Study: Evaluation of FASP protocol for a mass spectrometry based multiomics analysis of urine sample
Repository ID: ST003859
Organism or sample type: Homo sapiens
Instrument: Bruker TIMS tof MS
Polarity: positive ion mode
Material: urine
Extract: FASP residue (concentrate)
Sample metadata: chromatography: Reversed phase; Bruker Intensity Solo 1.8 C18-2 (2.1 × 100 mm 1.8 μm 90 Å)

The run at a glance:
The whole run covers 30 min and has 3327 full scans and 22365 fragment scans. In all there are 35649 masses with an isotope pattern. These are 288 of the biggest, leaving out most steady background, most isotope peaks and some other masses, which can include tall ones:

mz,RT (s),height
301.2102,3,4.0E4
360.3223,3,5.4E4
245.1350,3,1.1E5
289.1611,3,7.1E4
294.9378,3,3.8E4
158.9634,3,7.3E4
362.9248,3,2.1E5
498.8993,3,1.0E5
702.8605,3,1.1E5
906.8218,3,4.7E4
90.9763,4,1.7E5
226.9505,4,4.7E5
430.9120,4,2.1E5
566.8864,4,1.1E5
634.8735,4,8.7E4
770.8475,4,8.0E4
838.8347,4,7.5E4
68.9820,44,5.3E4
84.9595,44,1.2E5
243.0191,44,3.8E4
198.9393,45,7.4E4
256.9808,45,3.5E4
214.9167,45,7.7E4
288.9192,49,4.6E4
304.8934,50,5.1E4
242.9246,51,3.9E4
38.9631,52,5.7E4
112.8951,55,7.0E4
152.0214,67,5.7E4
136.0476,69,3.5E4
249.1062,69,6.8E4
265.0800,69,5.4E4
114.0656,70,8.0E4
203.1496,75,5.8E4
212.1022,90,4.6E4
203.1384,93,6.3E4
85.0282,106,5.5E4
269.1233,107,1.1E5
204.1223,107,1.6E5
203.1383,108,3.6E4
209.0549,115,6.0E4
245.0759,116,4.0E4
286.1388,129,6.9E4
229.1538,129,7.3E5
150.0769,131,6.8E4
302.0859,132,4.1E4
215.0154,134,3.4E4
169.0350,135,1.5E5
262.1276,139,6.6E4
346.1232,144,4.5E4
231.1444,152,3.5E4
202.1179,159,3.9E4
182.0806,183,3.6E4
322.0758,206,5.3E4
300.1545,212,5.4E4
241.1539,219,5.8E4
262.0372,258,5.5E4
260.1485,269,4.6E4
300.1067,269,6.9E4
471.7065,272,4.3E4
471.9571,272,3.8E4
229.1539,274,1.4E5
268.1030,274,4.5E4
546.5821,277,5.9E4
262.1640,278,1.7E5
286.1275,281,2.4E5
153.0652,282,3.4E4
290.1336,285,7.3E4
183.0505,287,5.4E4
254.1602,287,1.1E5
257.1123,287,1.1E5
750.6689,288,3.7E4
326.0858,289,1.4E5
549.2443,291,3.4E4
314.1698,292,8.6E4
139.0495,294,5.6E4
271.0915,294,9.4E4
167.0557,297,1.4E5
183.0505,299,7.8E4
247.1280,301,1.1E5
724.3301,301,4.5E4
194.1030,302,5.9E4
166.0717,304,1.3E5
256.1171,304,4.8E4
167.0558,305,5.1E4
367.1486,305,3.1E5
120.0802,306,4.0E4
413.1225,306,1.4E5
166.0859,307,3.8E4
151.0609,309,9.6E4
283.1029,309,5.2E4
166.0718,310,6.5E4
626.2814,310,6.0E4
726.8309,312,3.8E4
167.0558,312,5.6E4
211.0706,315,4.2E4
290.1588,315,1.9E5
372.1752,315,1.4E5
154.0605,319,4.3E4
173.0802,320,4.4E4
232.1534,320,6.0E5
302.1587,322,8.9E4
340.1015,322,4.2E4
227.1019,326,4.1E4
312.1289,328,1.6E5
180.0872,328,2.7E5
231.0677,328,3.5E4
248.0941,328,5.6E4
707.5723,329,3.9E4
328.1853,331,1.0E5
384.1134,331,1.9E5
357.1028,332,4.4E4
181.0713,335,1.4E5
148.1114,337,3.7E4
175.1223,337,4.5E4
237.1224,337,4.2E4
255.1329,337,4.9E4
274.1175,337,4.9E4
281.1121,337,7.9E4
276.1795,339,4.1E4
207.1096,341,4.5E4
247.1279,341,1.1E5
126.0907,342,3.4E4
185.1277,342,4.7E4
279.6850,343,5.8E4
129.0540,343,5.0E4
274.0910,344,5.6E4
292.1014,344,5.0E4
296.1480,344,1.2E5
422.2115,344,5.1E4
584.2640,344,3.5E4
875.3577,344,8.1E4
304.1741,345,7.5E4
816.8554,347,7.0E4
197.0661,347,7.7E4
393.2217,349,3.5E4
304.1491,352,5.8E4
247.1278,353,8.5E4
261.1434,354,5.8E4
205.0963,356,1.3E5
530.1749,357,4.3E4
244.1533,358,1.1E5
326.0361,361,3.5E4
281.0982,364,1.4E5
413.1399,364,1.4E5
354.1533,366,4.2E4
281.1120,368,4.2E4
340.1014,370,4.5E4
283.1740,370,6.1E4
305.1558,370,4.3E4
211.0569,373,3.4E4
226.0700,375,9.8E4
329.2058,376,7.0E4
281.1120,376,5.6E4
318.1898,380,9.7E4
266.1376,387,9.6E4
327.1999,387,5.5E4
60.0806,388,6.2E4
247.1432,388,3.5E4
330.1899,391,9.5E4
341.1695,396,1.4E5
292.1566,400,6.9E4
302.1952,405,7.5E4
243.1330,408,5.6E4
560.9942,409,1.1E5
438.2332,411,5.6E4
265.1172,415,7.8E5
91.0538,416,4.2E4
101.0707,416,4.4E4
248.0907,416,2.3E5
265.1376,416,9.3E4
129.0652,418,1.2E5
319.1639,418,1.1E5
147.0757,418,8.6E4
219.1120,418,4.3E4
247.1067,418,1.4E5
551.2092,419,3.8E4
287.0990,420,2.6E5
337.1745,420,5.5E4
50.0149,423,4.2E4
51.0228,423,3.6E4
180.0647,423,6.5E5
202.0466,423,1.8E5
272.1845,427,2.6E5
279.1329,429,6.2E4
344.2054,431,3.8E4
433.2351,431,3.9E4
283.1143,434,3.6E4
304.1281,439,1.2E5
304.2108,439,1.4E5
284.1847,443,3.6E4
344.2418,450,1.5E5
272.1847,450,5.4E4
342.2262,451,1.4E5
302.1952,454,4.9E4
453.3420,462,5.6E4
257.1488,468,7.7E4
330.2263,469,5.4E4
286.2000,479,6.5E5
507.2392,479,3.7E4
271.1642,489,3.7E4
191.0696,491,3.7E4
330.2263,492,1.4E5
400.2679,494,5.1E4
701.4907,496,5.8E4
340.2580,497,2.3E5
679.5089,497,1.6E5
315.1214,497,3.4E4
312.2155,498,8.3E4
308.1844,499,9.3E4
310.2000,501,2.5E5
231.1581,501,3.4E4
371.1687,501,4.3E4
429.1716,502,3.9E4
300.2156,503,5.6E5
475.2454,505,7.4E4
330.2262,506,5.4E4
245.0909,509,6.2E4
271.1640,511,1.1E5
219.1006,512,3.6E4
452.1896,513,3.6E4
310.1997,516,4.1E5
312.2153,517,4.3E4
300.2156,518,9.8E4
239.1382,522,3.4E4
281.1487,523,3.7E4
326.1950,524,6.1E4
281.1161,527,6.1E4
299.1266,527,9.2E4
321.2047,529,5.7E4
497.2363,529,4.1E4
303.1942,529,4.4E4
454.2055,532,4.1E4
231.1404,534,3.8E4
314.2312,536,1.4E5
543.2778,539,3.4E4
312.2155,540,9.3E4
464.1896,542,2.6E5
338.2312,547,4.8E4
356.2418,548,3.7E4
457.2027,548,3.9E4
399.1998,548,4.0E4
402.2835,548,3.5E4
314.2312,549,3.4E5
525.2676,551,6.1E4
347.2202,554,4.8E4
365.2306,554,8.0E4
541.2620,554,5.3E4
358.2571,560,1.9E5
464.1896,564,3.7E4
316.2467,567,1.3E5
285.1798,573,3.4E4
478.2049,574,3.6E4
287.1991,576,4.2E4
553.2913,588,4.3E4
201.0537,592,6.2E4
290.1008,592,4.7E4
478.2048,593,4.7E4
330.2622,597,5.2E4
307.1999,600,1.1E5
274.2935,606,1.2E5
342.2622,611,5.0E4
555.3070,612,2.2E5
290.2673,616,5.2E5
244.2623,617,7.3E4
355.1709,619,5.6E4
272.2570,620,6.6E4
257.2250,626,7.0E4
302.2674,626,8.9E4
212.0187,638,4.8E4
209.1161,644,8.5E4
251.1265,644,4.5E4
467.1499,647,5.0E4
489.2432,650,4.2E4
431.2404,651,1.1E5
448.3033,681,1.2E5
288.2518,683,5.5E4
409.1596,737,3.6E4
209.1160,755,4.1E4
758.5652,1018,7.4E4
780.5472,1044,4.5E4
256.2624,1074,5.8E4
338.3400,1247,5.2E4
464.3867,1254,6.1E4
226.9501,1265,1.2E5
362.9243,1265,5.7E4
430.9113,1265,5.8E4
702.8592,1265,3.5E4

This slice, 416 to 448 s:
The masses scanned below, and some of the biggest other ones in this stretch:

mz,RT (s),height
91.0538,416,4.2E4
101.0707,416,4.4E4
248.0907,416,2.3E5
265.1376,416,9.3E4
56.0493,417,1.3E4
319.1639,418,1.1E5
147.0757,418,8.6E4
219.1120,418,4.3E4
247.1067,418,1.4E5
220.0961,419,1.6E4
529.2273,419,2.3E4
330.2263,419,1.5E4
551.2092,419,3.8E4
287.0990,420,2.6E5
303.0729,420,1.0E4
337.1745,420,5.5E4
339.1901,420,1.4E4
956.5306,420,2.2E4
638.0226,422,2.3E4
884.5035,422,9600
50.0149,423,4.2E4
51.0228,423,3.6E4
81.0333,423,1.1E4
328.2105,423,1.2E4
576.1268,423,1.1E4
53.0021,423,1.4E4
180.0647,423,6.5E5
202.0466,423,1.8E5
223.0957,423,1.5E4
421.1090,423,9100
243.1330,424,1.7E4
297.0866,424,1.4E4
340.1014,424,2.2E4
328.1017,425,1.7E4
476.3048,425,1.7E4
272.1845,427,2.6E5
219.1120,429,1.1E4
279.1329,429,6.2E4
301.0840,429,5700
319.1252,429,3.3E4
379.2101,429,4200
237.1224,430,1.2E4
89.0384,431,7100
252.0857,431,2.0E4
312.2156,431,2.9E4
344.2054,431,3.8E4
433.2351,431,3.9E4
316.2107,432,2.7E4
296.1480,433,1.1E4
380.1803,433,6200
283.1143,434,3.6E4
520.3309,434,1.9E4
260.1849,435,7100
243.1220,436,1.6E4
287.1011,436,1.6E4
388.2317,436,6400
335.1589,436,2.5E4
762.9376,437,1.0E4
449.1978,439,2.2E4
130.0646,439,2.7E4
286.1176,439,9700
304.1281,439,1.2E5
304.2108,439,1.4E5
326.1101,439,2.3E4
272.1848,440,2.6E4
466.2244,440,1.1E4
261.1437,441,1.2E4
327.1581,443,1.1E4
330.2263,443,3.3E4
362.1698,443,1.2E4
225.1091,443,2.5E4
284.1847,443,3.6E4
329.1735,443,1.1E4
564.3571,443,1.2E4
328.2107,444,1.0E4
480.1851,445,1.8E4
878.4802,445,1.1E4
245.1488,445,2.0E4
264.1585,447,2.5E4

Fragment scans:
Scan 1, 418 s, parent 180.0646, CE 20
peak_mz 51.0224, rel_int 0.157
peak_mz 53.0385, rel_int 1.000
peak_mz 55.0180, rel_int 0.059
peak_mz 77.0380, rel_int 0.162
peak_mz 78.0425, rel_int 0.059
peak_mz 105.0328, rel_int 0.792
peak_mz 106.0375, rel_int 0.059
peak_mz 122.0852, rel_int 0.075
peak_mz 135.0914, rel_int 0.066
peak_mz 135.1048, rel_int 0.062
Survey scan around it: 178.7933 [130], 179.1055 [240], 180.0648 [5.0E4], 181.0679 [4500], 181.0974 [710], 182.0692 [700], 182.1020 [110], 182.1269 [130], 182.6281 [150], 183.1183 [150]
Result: Composition C9H10NO3+; not identified further. Likely class: Benzene and substituted derivatives.
Assigned peaks: 51.0224 C4H3+; 53.0385 C4H5+; 55.0180 C3H3O+; 77.0380 C6H5+; 105.0328 C7H5O+

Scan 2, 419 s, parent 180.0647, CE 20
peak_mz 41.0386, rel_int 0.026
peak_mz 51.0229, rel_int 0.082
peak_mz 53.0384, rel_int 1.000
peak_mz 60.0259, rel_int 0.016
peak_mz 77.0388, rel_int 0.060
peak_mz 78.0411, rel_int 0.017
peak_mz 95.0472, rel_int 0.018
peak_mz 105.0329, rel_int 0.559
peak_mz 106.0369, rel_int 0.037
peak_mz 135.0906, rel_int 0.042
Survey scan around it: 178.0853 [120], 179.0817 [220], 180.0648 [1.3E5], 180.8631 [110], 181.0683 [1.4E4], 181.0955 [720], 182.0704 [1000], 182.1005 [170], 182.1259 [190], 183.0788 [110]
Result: Composition C9H10NO3+; not identified further. Likely class: Benzene and substituted derivatives.
Assigned peaks: 51.0229 C4H3+; 53.0384 C4H5+; 77.0388 C6H5+; 105.0329 C7H5O+

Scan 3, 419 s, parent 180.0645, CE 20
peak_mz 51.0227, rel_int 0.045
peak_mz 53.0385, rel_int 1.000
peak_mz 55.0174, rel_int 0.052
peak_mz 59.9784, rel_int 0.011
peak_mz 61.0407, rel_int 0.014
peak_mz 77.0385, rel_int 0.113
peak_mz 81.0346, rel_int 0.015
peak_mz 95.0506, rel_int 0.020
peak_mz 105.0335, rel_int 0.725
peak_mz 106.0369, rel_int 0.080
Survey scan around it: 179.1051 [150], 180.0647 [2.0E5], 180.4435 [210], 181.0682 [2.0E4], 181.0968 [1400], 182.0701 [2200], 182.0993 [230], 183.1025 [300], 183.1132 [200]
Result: Composition C9H10NO3+; not identified further. Likely class: Benzene and substituted derivatives.
Assigned peaks: 51.0227 C4H3+; 53.0385 C4H5+; 55.0174 C3H3O+; 77.0385 C6H5+; 105.0335 C7H5O+

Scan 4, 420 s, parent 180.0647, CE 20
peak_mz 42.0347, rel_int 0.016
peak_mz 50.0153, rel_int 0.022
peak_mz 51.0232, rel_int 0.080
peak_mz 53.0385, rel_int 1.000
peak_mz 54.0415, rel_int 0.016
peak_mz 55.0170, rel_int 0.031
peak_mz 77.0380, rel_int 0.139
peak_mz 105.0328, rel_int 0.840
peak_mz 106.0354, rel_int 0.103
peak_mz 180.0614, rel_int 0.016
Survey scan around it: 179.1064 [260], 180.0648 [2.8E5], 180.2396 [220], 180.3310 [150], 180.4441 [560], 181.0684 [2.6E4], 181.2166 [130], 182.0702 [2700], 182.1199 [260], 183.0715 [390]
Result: Composition C9H10NO3+; not identified further. Likely class: Benzene and substituted derivatives.
Assigned peaks: 51.0232 C4H3+; 53.0385 C4H5+; 77.0380 C6H5+; 105.0328 C7H5O+

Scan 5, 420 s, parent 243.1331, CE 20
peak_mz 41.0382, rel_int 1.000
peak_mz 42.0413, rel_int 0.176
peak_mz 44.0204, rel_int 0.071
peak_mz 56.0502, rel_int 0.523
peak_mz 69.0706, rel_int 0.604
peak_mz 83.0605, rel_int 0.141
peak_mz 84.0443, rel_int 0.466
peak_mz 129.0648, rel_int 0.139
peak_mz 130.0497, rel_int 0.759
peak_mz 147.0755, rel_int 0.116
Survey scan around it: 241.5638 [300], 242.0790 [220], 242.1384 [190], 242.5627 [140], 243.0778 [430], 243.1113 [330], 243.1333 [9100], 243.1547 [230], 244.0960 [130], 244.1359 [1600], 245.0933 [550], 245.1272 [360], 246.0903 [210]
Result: C11H19N2O4+; most likely C11H18N2O4 as [M+H]+. No structure assigned. Likely class: Carboxylic acids and derivatives.
Assigned peaks: 41.0382 C3H5+; 56.0502 C3H6N+; 83.0605 C4H7N2+; 84.0443 C4H6NO+; 129.0648 C5H9N2O2+; 130.0497 C5H8NO3+; 147.0755 C5H11N2O3+

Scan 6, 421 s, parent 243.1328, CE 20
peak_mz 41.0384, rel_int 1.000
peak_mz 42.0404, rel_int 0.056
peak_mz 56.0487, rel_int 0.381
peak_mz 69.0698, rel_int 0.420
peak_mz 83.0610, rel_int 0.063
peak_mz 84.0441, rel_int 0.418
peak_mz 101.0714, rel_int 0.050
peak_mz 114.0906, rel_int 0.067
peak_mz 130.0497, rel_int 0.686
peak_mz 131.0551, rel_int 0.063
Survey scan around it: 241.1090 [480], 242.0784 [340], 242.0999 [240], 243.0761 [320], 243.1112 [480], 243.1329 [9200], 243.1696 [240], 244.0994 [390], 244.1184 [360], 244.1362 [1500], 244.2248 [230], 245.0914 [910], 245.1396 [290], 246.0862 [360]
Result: C11H19N2O4+; most likely C11H18N2O4 as [M+H]+. No structure assigned. Likely class: Carboxylic acids and derivatives.
Assigned peaks: 41.0384 C3H5+; 56.0487 C3H6N+; 69.0698 C5H9+; 83.0610 C4H7N2+; 84.0441 C4H6NO+; 101.0714 C4H9N2O+; 114.0906 C6H12NO+; 130.0497 C5H8NO3+

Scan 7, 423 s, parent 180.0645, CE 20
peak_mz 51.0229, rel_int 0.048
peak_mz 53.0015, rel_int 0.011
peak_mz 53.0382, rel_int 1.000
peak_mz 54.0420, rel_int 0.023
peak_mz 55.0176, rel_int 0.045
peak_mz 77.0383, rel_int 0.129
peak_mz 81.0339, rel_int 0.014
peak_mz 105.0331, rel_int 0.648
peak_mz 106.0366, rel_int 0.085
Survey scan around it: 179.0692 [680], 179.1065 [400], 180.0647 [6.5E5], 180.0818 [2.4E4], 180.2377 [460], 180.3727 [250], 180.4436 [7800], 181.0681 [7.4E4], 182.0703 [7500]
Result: Composition C9H10NO3+; not identified further. Likely class: Benzene and substituted derivatives.
Assigned peaks: 51.0229 C4H3+; 53.0382 C4H5+; 55.0176 C3H3O+; 77.0383 C6H5+; 105.0331 C7H5O+

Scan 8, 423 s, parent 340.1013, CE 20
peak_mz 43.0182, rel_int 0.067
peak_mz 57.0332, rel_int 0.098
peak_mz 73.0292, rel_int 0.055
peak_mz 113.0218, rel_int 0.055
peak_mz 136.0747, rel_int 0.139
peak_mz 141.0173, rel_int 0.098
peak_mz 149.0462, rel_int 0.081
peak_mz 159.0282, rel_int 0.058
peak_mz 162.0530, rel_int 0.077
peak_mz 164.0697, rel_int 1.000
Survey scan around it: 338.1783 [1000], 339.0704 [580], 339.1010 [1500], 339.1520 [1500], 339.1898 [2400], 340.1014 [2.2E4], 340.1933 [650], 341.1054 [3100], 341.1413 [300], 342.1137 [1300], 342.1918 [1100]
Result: C15H18NO8+; most likely C15H17NO8 as [M+H]+. No structure assigned. Likely class: Organooxygen compounds.
Assigned peaks: 43.0182 C2H3O+; 57.0332 C3H5O+; 136.0747 C8H10NO+; 141.0173 C6H5O4+; 159.0282 C6H7O5+; 164.0697 C9H10NO2+

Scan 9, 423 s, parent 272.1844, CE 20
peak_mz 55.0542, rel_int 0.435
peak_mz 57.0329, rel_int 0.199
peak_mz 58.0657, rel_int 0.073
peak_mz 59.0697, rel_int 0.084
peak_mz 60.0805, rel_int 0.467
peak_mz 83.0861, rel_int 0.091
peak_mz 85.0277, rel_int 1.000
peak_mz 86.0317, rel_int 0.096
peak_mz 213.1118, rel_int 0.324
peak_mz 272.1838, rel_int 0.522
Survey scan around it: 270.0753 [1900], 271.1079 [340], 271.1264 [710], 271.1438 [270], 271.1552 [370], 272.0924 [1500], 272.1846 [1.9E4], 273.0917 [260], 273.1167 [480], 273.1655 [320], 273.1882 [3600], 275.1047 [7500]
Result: [M+H]+ of CAR 7:1, C14H25NO4 (rule-based lipid annotation).
Assigned peaks: 55.0542 C4H7+; 57.0329 C3H5O+; 58.0657 C3H8N+; 60.0805 C3H10N+; 83.0861 C6H11+; 85.0277 C4H5O2+; 213.1118 C11H17O4+; 272.1838 C14H26NO4+ precursor

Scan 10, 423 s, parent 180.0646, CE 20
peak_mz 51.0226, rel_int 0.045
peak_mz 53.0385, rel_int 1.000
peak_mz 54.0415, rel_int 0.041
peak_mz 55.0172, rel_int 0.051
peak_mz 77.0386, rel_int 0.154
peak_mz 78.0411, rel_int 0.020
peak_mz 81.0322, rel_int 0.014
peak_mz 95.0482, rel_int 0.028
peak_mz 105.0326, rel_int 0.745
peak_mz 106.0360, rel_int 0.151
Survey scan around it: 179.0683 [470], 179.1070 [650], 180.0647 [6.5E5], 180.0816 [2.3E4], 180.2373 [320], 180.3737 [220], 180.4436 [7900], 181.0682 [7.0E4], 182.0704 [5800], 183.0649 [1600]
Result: Composition C9H10NO3+; not identified further. Likely class: Benzene and substituted derivatives.
Assigned peaks: 51.0226 C4H3+; 53.0385 C4H5+; 55.0172 C3H3O+; 77.0386 C6H5+; 105.0326 C7H5O+

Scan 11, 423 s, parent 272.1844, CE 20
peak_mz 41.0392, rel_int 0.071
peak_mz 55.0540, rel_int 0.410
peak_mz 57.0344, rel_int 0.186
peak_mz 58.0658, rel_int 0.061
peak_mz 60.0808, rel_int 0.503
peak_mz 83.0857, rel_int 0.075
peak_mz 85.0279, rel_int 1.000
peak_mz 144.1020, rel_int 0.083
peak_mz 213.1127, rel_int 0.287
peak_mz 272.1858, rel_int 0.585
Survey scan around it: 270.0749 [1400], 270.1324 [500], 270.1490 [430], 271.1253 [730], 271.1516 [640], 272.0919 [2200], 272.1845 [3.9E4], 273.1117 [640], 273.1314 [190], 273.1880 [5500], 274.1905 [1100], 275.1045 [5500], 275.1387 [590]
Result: acylcarnitine; CAR 7:1; C14H25NO4; [M+H]+.
Assigned peaks: 41.0392 C3H5+; 55.0540 C4H7+; 58.0658 C3H8N+; 60.0808 C3H10N+; 83.0857 C6H11+; 85.0279 C4H5O2+; 144.1020 C7H14NO2+; 272.1858 C14H26NO4+ precursor

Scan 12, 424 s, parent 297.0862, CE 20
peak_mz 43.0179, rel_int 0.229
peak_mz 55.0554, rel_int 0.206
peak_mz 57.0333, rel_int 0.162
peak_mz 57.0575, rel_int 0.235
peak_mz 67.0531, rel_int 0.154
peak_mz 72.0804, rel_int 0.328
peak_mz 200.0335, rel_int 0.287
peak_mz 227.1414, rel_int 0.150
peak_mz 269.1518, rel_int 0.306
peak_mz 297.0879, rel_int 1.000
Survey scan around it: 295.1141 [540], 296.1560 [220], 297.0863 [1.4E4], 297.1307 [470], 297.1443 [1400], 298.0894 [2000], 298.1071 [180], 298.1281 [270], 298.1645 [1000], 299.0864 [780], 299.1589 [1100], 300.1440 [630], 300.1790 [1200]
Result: Small ions: 72.0804 C4H10N+, 57.0333 C3H5O+, 43.0179 C2H3O+.

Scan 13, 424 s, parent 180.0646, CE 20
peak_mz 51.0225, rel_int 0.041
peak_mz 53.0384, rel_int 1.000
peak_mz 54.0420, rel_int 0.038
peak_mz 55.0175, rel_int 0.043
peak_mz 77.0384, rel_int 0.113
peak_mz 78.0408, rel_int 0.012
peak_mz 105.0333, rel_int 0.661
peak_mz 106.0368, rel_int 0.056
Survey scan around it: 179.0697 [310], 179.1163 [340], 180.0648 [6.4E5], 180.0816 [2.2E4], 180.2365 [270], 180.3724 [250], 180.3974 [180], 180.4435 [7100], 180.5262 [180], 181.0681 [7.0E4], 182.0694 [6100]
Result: Composition C9H10NO3+; not identified further.
Assigned peaks: 51.0225 C4H3+; 53.0384 C4H5+; 55.0175 C3H3O+; 77.0384 C6H5+; 105.0333 C7H5O+

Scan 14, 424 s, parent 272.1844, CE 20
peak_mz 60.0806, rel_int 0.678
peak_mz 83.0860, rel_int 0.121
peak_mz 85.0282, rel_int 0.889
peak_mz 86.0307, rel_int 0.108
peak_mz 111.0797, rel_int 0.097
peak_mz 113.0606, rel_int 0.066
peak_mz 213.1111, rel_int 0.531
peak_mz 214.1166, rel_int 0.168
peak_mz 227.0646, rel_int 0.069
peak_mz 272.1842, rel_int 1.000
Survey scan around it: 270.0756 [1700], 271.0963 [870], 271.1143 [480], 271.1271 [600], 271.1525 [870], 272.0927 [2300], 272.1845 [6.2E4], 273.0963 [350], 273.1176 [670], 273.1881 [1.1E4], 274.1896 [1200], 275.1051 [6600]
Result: Fragments are those of a acylcarnitine. Mass fits CAR 7:1, C14H25NO4, as [M+H]+.
Assigned peaks: 60.0806 C3H10N+; 83.0860 C6H11+; 85.0282 C4H5O2+; 111.0797 C7H11O+; 213.1111 C11H17O4+; 272.1842 C14H26NO4+ precursor

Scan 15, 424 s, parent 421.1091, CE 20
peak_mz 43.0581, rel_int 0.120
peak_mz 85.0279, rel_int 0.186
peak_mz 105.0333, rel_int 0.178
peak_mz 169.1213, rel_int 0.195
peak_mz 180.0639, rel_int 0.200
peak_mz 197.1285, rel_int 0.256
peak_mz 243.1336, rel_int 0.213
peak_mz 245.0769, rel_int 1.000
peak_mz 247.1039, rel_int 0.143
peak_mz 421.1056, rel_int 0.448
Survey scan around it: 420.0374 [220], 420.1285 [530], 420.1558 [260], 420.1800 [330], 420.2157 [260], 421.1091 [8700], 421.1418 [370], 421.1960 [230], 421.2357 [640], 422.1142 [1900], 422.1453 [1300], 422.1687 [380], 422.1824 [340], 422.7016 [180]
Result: C18H22NaO10+; most likely C18H22O10 as [M+Na]+. No structure assigned. Likely class: Organooxygen compounds. This ion alone may not settle the call.
Assigned peaks: 85.0279 C4H5O2+; 105.0333 C7H5O+; 169.1213 C10H17O2+; 243.1336 C14H20NaO2+; 245.0769 C12H14NaO4+; 421.1056 C18H22NaO10+ precursor

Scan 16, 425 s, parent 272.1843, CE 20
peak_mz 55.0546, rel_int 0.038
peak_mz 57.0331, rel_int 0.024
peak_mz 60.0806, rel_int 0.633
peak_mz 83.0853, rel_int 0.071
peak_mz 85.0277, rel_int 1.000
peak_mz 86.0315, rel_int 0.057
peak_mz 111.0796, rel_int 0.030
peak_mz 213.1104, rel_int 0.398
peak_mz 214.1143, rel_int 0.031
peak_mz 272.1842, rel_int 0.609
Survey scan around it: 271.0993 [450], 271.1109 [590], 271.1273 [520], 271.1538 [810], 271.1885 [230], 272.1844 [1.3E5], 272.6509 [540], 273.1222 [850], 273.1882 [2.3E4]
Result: CAR 7:1, C14H25NO4, [M+H]+; acylcarnitine by its class-specific fragments.
Assigned peaks: 60.0806 C3H10N+; 83.0853 C6H11+; 85.0277 C4H5O2+; 213.1104 C11H17O4+; 272.1842 C14H26NO4+ precursor

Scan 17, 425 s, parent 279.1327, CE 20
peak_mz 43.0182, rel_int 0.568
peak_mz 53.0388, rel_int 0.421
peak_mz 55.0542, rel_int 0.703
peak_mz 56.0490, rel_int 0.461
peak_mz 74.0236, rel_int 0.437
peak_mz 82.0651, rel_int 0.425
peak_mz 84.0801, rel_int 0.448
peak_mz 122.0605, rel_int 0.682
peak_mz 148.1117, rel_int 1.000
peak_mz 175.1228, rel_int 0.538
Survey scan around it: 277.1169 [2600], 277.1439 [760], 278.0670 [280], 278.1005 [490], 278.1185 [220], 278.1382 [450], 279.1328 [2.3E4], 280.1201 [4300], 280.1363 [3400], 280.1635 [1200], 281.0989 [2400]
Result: Small ions: 148.1117 C10H14N+, 84.0801 C5H10N+, 82.0651 C5H8N+, 74.0236 C2H4NO2+, 56.0490 C3H6N+, 55.0542 C4H7+, 53.0388 C4H5+, 43.0182 C2H3O+. Often a marker: 84.0801 (lysine or pipecolate immonium); isomers are possible.

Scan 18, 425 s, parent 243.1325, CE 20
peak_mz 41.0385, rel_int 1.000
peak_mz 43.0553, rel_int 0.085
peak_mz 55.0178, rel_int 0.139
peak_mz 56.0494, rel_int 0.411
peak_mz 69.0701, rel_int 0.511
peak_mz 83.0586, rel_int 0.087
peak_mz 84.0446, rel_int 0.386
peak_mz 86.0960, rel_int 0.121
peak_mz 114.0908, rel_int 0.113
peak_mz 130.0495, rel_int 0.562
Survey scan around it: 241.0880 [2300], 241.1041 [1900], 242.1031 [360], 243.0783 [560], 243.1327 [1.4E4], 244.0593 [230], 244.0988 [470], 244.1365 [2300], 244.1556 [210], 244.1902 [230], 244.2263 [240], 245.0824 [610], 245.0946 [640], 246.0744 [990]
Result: Appears at about the same time as scan 15, which has this ion among its fragments, so it may be a piece broken off in the ion source. Going by this scan only: C11H19N2O4+; most likely C11H18N2O4 as [M+H]+. No structure assigned.
Assigned peaks: 41.0385 C3H5+; 55.0178 C3H3O+; 56.0494 C3H6N+; 69.0701 C5H9+; 84.0446 C4H6NO+; 86.0960 C5H12N+; 114.0908 C6H12NO+; 130.0495 C5H8NO3+

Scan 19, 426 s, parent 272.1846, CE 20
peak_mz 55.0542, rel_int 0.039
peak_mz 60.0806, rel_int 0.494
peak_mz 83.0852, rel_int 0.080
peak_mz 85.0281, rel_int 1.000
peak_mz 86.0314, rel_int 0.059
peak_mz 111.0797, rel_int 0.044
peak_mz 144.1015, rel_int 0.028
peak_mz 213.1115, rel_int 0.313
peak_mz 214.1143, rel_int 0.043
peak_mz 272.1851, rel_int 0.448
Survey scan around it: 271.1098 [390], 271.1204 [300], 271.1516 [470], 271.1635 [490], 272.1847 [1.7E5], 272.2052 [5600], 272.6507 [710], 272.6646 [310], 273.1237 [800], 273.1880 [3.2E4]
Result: acylcarnitine; CAR 7:1; C14H25NO4; [M+H]+.
Assigned peaks: 60.0806 C3H10N+; 83.0852 C6H11+; 85.0281 C4H5O2+; 111.0797 C7H11O+; 213.1115 C11H17O4+; 272.1851 C14H26NO4+ precursor

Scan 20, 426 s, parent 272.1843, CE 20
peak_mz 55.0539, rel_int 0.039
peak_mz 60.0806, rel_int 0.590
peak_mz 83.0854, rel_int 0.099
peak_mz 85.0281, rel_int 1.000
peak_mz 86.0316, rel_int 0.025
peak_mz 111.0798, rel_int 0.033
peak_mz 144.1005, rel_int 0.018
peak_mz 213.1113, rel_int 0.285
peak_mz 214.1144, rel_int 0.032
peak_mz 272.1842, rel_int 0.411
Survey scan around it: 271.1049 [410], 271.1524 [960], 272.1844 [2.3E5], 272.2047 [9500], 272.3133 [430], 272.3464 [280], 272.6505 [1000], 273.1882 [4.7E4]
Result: CAR 7:1, C14H25NO4, [M+H]+; acylcarnitine by its class-specific fragments.
Assigned peaks: 60.0806 C3H10N+; 83.0854 C6H11+; 85.0281 C4H5O2+; 213.1113 C11H17O4+; 272.1842 C14H26NO4+ precursor

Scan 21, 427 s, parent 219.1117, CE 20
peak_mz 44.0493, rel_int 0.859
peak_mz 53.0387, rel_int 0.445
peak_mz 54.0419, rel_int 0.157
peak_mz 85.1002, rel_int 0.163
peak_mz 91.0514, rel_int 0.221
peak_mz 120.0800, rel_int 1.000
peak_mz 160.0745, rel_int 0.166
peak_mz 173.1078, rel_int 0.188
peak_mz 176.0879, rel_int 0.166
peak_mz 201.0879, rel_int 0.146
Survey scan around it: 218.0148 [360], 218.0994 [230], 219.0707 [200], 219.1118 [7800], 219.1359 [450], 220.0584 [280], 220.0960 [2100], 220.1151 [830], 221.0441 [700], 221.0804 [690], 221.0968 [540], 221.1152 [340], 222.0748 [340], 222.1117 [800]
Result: Composition C12H15N2O2+; not identified further.
Assigned peaks: 44.0493 C2H6N+; 53.0387 C4H5+; 120.0800 C8H10N+; 160.0745 C10H10NO+

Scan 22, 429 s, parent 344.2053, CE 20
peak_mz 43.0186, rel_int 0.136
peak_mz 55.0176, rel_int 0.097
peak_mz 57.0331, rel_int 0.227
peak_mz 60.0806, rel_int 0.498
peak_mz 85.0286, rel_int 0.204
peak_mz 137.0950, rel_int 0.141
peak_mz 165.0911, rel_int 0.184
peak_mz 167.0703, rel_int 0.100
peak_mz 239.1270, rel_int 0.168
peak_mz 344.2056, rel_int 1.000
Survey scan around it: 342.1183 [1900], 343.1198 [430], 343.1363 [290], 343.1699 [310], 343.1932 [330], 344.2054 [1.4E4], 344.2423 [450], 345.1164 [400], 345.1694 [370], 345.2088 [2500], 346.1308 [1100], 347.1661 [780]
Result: Fragments are those of a acylcarnitine. Mass fits CAR 10:2;O2, C17H29NO6, as [M+H]+.
Assigned peaks: 43.0186 C2H3O+; 55.0176 C3H3O+; 57.0331 C3H5O+; 60.0806 C3H10N+; 85.0286 C4H5O2+; 137.0950 C9H13O+; 165.0911 C10H13O2+; 167.0703 C9H11O3+; 239.1270 C13H19O4+; 344.2056 C17H30NO6+ precursor

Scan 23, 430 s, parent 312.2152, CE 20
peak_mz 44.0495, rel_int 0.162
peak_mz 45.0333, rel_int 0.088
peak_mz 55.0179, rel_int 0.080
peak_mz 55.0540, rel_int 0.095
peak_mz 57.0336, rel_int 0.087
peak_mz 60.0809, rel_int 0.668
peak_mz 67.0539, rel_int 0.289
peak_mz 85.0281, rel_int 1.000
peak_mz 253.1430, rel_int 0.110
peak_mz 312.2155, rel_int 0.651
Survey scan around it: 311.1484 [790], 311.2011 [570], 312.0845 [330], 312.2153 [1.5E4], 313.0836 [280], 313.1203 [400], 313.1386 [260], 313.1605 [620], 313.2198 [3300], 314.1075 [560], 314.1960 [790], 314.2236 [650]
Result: Level 3: CAR 10:2 | C17H29NO4 | [M+H]+. The chain is known only by its carbons and double bonds.
Assigned peaks: 44.0495 C2H6N+; 45.0333 C2H5O+; 55.0179 C3H3O+; 55.0540 C4H7+; 57.0336 C3H5O+; 60.0809 C3H10N+; 67.0539 C5H7+; 85.0281 C4H5O2+; 253.1430 C14H21O4+; 312.2155 C17H30NO4+ precursor

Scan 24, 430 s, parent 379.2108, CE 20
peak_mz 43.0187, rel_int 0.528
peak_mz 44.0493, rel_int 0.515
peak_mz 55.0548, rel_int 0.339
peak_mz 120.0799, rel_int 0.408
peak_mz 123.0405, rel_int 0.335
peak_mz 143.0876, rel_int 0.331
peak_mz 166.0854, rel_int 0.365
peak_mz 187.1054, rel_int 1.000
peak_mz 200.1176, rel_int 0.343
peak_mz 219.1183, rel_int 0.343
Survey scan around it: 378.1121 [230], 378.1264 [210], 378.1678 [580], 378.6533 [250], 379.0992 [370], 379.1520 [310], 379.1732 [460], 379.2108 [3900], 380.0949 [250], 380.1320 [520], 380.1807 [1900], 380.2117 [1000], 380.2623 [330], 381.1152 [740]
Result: Small ions: 120.0799 C8H10N+, 44.0493 C2H6N+. Often a marker: 120.0799 (phenylalanine immonium); isomers are possible.

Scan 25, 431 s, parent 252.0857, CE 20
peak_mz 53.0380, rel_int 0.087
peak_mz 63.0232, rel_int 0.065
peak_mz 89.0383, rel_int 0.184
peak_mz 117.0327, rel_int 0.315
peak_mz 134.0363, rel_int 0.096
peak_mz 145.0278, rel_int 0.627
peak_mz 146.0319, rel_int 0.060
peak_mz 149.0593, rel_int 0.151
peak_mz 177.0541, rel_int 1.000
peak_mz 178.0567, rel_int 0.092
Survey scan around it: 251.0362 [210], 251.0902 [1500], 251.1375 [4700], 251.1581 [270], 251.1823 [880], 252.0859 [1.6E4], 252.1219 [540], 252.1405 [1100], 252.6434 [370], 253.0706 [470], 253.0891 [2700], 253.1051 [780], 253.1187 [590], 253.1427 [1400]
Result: Composition C12H14NO5+; not identified further.
Assigned peaks: 53.0380 C4H5+; 63.0232 C5H3+; 89.0383 C7H5+; 117.0327 C8H5O+; 145.0278 C9H5O2+; 149.0593 C9H9O2+; 177.0541 C10H9O3+

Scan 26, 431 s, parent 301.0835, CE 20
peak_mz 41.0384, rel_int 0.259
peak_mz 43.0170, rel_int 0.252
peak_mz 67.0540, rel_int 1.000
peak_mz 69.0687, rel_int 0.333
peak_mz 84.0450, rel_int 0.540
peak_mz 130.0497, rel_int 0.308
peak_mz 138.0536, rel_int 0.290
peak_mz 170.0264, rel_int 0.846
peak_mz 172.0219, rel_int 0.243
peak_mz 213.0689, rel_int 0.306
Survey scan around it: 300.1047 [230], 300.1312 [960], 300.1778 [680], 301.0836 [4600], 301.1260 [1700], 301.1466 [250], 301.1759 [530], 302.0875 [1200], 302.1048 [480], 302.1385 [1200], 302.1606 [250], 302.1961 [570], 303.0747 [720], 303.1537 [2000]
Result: Best ion formula, uncertain: C12H17N2O5S+. A better scan would help confirm this.
Assigned peaks: 41.0384 C3H5+; 43.0170 C2H3O+; 67.0540 C5H7+; 69.0687 C5H9+; 84.0450 C4H6NO+; 130.0497 C5H8NO3+; 138.0536 C7H8NO2+; 170.0264 C7H8NO2S+; 213.0689 C9H13N2O2S+

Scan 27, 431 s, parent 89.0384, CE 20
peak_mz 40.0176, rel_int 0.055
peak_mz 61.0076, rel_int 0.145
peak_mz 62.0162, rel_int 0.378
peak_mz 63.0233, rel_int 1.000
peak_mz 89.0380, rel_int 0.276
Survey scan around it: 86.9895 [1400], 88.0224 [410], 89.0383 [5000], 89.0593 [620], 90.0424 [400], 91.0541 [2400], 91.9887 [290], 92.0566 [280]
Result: Appears at about the same time as scan 25, whose fragments include this mass, so it may be a piece broken off in the ion source. Without that clue: Best ion formula, uncertain: C7H5+.
Assigned peaks: 63.0233 C5H3+; 89.0380 C7H5+ precursor

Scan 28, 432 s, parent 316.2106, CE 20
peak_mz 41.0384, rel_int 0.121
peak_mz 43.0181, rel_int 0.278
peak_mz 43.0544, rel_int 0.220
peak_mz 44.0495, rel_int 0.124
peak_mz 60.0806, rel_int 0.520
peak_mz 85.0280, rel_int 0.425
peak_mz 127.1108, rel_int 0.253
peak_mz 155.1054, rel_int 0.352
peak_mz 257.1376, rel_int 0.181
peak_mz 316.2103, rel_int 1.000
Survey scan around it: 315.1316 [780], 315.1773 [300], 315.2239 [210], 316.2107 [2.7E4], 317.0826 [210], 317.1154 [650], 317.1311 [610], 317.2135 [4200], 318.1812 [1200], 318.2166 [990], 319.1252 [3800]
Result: Lipid: CAR 9:1;O (C16H29NO5, [M+H]+).
Assigned peaks: 41.0384 C3H5+; 43.0181 C2H3O+; 43.0544 C3H7+; 44.0495 C2H6N+; 60.0806 C3H10N+; 85.0280 C4H5O2+; 127.1108 C8H15O+; 155.1054 C9H15O2+; 257.1376 C13H21O5+; 316.2103 C16H30NO5+ precursor

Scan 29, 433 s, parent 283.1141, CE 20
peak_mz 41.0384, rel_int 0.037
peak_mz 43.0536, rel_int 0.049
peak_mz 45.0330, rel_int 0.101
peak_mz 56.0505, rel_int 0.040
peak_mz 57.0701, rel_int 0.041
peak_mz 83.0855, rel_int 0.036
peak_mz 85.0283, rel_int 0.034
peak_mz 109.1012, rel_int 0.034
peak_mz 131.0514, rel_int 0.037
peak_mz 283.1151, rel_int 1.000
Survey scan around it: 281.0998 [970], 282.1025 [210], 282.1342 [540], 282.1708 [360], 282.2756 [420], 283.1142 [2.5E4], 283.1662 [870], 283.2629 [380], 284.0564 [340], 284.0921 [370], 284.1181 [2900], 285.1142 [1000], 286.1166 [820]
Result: Best ion formula, uncertain: C12H20NaO6+.
Assigned peaks: 41.0384 C3H5+; 43.0536 C3H7+; 45.0330 C2H5O+; 57.0701 C4H9+; 83.0855 C6H11+; 85.0283 C4H5O2+; 109.1012 C8H13+; 283.1151 C12H20NaO6+ precursor

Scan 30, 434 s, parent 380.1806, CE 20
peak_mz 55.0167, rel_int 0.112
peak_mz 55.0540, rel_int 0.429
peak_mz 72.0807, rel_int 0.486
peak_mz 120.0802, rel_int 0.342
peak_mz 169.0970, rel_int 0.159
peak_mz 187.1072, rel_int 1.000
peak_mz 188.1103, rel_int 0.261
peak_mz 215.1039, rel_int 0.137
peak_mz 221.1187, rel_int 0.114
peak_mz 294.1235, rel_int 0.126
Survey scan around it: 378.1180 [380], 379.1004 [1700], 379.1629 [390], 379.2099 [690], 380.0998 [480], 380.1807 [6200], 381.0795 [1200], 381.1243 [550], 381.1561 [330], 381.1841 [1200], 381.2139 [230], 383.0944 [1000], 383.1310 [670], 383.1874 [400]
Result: Best ion formula, uncertain: C18H26N3O6+.
Assigned peaks: 55.0167 C3H3O+; 55.0540 C4H7+; 72.0807 C4H10N+; 120.0802 C8H10N+; 169.0970 C8H13N2O2+; 187.1072 C8H15N2O3+; 215.1039 C12H13N3O+•; 221.1187 C16H15N+•; 294.1235 C17H16N3O2+
Ranked candidates for C18H25N3O6 [M+H]+: Asp-Val-Phe, CC(C)C(NC(=O)C(N)CC(=O)O)C(=O)NC(Cc1ccccc1)C(=O)O 0.37; Val-Asp-Phe, CC(C)C(N)C(=O)NC(CC(=O)O)C(=O)NC(Cc1ccccc1)C(=O)O 0.10; not listed 0.53

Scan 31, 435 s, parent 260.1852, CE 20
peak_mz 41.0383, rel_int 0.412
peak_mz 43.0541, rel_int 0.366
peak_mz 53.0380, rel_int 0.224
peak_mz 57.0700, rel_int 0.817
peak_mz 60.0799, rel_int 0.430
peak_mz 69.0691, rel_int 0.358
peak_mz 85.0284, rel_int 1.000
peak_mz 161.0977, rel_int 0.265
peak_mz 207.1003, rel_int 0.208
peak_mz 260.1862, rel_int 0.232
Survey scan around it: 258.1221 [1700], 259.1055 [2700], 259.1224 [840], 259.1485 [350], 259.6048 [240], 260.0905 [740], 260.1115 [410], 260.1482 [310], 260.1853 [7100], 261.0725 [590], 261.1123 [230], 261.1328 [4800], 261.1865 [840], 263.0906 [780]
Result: Best ion formula, uncertain: C13H26NO4+.
Assigned peaks: 41.0383 C3H5+; 43.0541 C3H7+; 53.0380 C4H5+; 57.0700 C4H9+; 60.0799 C3H10N+; 69.0691 C5H9+; 85.0284 C4H5O2+; 260.1862 C13H26NO4+ precursor

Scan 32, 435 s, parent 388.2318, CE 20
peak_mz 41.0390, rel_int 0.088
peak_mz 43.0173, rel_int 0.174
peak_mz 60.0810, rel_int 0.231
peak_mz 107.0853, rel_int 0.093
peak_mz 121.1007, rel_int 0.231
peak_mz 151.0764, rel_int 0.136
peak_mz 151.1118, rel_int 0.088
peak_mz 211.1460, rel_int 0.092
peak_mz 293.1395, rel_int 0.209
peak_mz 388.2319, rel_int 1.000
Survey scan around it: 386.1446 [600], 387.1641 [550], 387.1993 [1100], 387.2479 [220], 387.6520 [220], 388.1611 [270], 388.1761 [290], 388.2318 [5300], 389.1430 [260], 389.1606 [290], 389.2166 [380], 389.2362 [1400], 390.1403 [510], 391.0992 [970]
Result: Small ions: 121.1007 C9H13+, 107.0853 C8H11+, 60.0810 C3H10N+, 43.0173 C2H3O+, 41.0390 C3H5+.

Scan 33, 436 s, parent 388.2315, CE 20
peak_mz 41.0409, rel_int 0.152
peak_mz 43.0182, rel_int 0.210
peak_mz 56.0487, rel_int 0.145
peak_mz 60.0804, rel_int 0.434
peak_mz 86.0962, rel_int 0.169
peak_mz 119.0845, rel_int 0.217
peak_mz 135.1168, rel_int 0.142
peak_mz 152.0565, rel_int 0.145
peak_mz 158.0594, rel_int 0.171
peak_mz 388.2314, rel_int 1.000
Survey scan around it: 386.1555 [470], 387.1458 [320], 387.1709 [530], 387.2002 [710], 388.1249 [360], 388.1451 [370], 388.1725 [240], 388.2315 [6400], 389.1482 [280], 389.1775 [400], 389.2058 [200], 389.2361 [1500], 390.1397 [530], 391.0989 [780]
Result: Small ions: 135.1168 C10H15+, 119.0845 C9H11+, 86.0962 C5H12N+, 60.0804 C3H10N+, 56.0487 C3H6N+, 43.0182 C2H3O+. Often a marker: 86.0962 (leucine or isoleucine immonium); isomers are possible.

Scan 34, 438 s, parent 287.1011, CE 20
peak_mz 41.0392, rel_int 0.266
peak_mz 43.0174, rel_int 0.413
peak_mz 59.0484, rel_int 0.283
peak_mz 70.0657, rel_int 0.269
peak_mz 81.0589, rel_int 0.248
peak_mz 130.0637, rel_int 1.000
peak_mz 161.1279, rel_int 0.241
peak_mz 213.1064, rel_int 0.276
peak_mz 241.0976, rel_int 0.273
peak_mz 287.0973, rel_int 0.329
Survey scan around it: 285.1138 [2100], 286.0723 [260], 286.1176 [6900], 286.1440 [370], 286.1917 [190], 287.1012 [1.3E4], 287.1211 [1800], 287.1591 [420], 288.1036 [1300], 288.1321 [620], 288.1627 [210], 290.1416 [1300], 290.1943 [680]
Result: Composition C15H15N2O4+; not identified further. This ion alone may not settle the call.

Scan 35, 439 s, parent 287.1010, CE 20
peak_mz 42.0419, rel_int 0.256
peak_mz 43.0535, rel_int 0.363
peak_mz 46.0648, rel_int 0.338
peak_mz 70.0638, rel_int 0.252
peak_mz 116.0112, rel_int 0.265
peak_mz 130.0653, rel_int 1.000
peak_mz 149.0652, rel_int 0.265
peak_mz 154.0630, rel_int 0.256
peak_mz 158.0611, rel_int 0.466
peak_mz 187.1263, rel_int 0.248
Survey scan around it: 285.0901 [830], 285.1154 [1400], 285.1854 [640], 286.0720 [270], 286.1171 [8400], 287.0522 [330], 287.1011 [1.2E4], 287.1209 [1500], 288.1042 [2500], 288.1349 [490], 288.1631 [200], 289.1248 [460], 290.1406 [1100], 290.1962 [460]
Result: Best ion formula, uncertain: C15H15N2O4+. This ion alone may not settle the call.

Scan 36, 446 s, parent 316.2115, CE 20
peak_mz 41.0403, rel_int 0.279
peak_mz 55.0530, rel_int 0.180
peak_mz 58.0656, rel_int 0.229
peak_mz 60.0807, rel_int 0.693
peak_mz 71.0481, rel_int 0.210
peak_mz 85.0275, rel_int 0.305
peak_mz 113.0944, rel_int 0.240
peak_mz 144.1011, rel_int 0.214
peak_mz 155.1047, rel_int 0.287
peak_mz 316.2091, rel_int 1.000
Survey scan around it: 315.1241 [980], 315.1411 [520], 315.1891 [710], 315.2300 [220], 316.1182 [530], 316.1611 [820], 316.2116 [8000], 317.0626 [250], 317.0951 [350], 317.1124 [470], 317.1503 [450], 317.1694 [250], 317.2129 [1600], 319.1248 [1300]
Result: acylcarnitine; CAR 9:1;O; C16H29NO5; [M+H]+.
Assigned peaks: 55.0530 C4H7+; 58.0656 C3H8N+; 60.0807 C3H10N+; 71.0481 C4H7O+; 85.0275 C4H5O2+; 144.1011 C7H14NO2+; 316.2091 C16H30NO5+ precursor

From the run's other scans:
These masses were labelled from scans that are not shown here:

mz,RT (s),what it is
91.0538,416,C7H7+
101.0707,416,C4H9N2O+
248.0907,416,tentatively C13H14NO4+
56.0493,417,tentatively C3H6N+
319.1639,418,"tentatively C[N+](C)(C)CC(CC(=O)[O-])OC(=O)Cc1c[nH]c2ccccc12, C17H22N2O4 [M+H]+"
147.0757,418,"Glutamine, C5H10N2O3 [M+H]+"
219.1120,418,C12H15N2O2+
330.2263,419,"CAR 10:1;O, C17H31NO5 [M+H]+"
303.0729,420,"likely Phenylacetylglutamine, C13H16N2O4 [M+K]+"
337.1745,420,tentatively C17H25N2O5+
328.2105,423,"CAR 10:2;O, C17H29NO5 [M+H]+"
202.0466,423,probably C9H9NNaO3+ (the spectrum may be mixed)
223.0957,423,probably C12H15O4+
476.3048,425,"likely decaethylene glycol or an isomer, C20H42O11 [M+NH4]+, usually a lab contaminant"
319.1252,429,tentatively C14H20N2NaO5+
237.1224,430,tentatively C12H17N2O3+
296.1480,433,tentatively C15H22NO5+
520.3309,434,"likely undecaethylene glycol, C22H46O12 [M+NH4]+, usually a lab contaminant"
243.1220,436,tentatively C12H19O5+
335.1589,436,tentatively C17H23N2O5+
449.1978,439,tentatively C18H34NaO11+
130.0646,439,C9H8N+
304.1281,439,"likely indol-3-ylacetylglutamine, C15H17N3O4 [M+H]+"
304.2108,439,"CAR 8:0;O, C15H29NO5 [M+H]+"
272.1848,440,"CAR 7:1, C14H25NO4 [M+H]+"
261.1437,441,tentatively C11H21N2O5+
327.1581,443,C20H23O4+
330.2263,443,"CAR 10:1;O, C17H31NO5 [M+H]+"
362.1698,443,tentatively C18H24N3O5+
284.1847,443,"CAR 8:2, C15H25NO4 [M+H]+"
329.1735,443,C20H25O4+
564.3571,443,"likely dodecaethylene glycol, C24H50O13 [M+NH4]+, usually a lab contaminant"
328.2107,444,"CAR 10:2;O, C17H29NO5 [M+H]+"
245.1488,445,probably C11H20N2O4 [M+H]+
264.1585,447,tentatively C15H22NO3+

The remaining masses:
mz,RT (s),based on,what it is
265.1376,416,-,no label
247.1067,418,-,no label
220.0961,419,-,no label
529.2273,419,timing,probably [2M+H]+ of the molecule that gives 303.0729 (likely Phenylacetylglutamine)
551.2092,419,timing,probably [2M+Na]+ of the molecule that gives 303.0729 (likely Phenylacetylglutamine)
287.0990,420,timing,probably [M+Na]+ of the molecule that gives 303.0729 (likely Phenylacetylglutamine)
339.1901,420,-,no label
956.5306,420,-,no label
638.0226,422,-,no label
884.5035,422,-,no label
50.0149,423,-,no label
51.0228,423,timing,probably an in-source fragment of the molecule that gives 180.0647 (C9H10NO3+)
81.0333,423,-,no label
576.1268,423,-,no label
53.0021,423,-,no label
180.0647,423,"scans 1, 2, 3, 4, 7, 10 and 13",C9H10NO3+
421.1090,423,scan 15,probably C18H22O10 [M+Na]+
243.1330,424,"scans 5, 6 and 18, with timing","C11H19N2O4+, probably an in-source fragment of the molecule that gives 421.1090 (C18H22O10)"
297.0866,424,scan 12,no label
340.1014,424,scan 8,probably C15H17NO8 [M+H]+
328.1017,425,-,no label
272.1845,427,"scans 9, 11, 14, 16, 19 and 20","CAR 7:1, C14H25NO4 [M+H]+"
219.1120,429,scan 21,C12H15N2O2+
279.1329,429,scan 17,no label
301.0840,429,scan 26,tentatively C12H17N2O5S+
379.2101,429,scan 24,no label
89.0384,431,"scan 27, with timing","C7H5+, probably an in-source fragment of the molecule that gives 252.0857 (C12H14NO5+)"
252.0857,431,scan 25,C12H14NO5+
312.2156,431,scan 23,"CAR 10:2, C17H29NO4 [M+H]+"
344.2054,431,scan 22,"CAR 10:2;O2, C17H29NO6 [M+H]+"
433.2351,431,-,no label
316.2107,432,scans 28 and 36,"CAR 9:1;O, C16H29NO5 [M+H]+"
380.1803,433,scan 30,tentatively C18H26N3O6+
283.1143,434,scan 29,tentatively C12H20NaO6+
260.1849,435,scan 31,tentatively C13H26NO4+
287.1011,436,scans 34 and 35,probably C15H15N2O4+
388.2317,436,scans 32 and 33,no label
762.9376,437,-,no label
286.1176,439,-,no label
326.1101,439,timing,probably [M+Na]+ of the molecule that gives 304.1281 (likely indol-3-ylacetylglutamine)
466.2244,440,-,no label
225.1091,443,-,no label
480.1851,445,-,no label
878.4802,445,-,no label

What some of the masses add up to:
- At 420 s, 4 masses probably come from one molecule, likely Phenylacetylglutamine (C13H16N2O4): 303.0729 [M+K]+, 287.0990 [M+Na]+, 529.2273 [2M+H]+ and 551.2092 [2M+Na]+.
- At 423 s, 2 masses probably come from one molecule, C18H22O10: 421.1090 [M+Na]+ and 243.1330 fragment.
- At 439 s, 2 masses probably come from one molecule, likely indol-3-ylacetylglutamine (C15H17N3O4): 304.1281 [M+H]+ and 326.1101 [M+Na]+.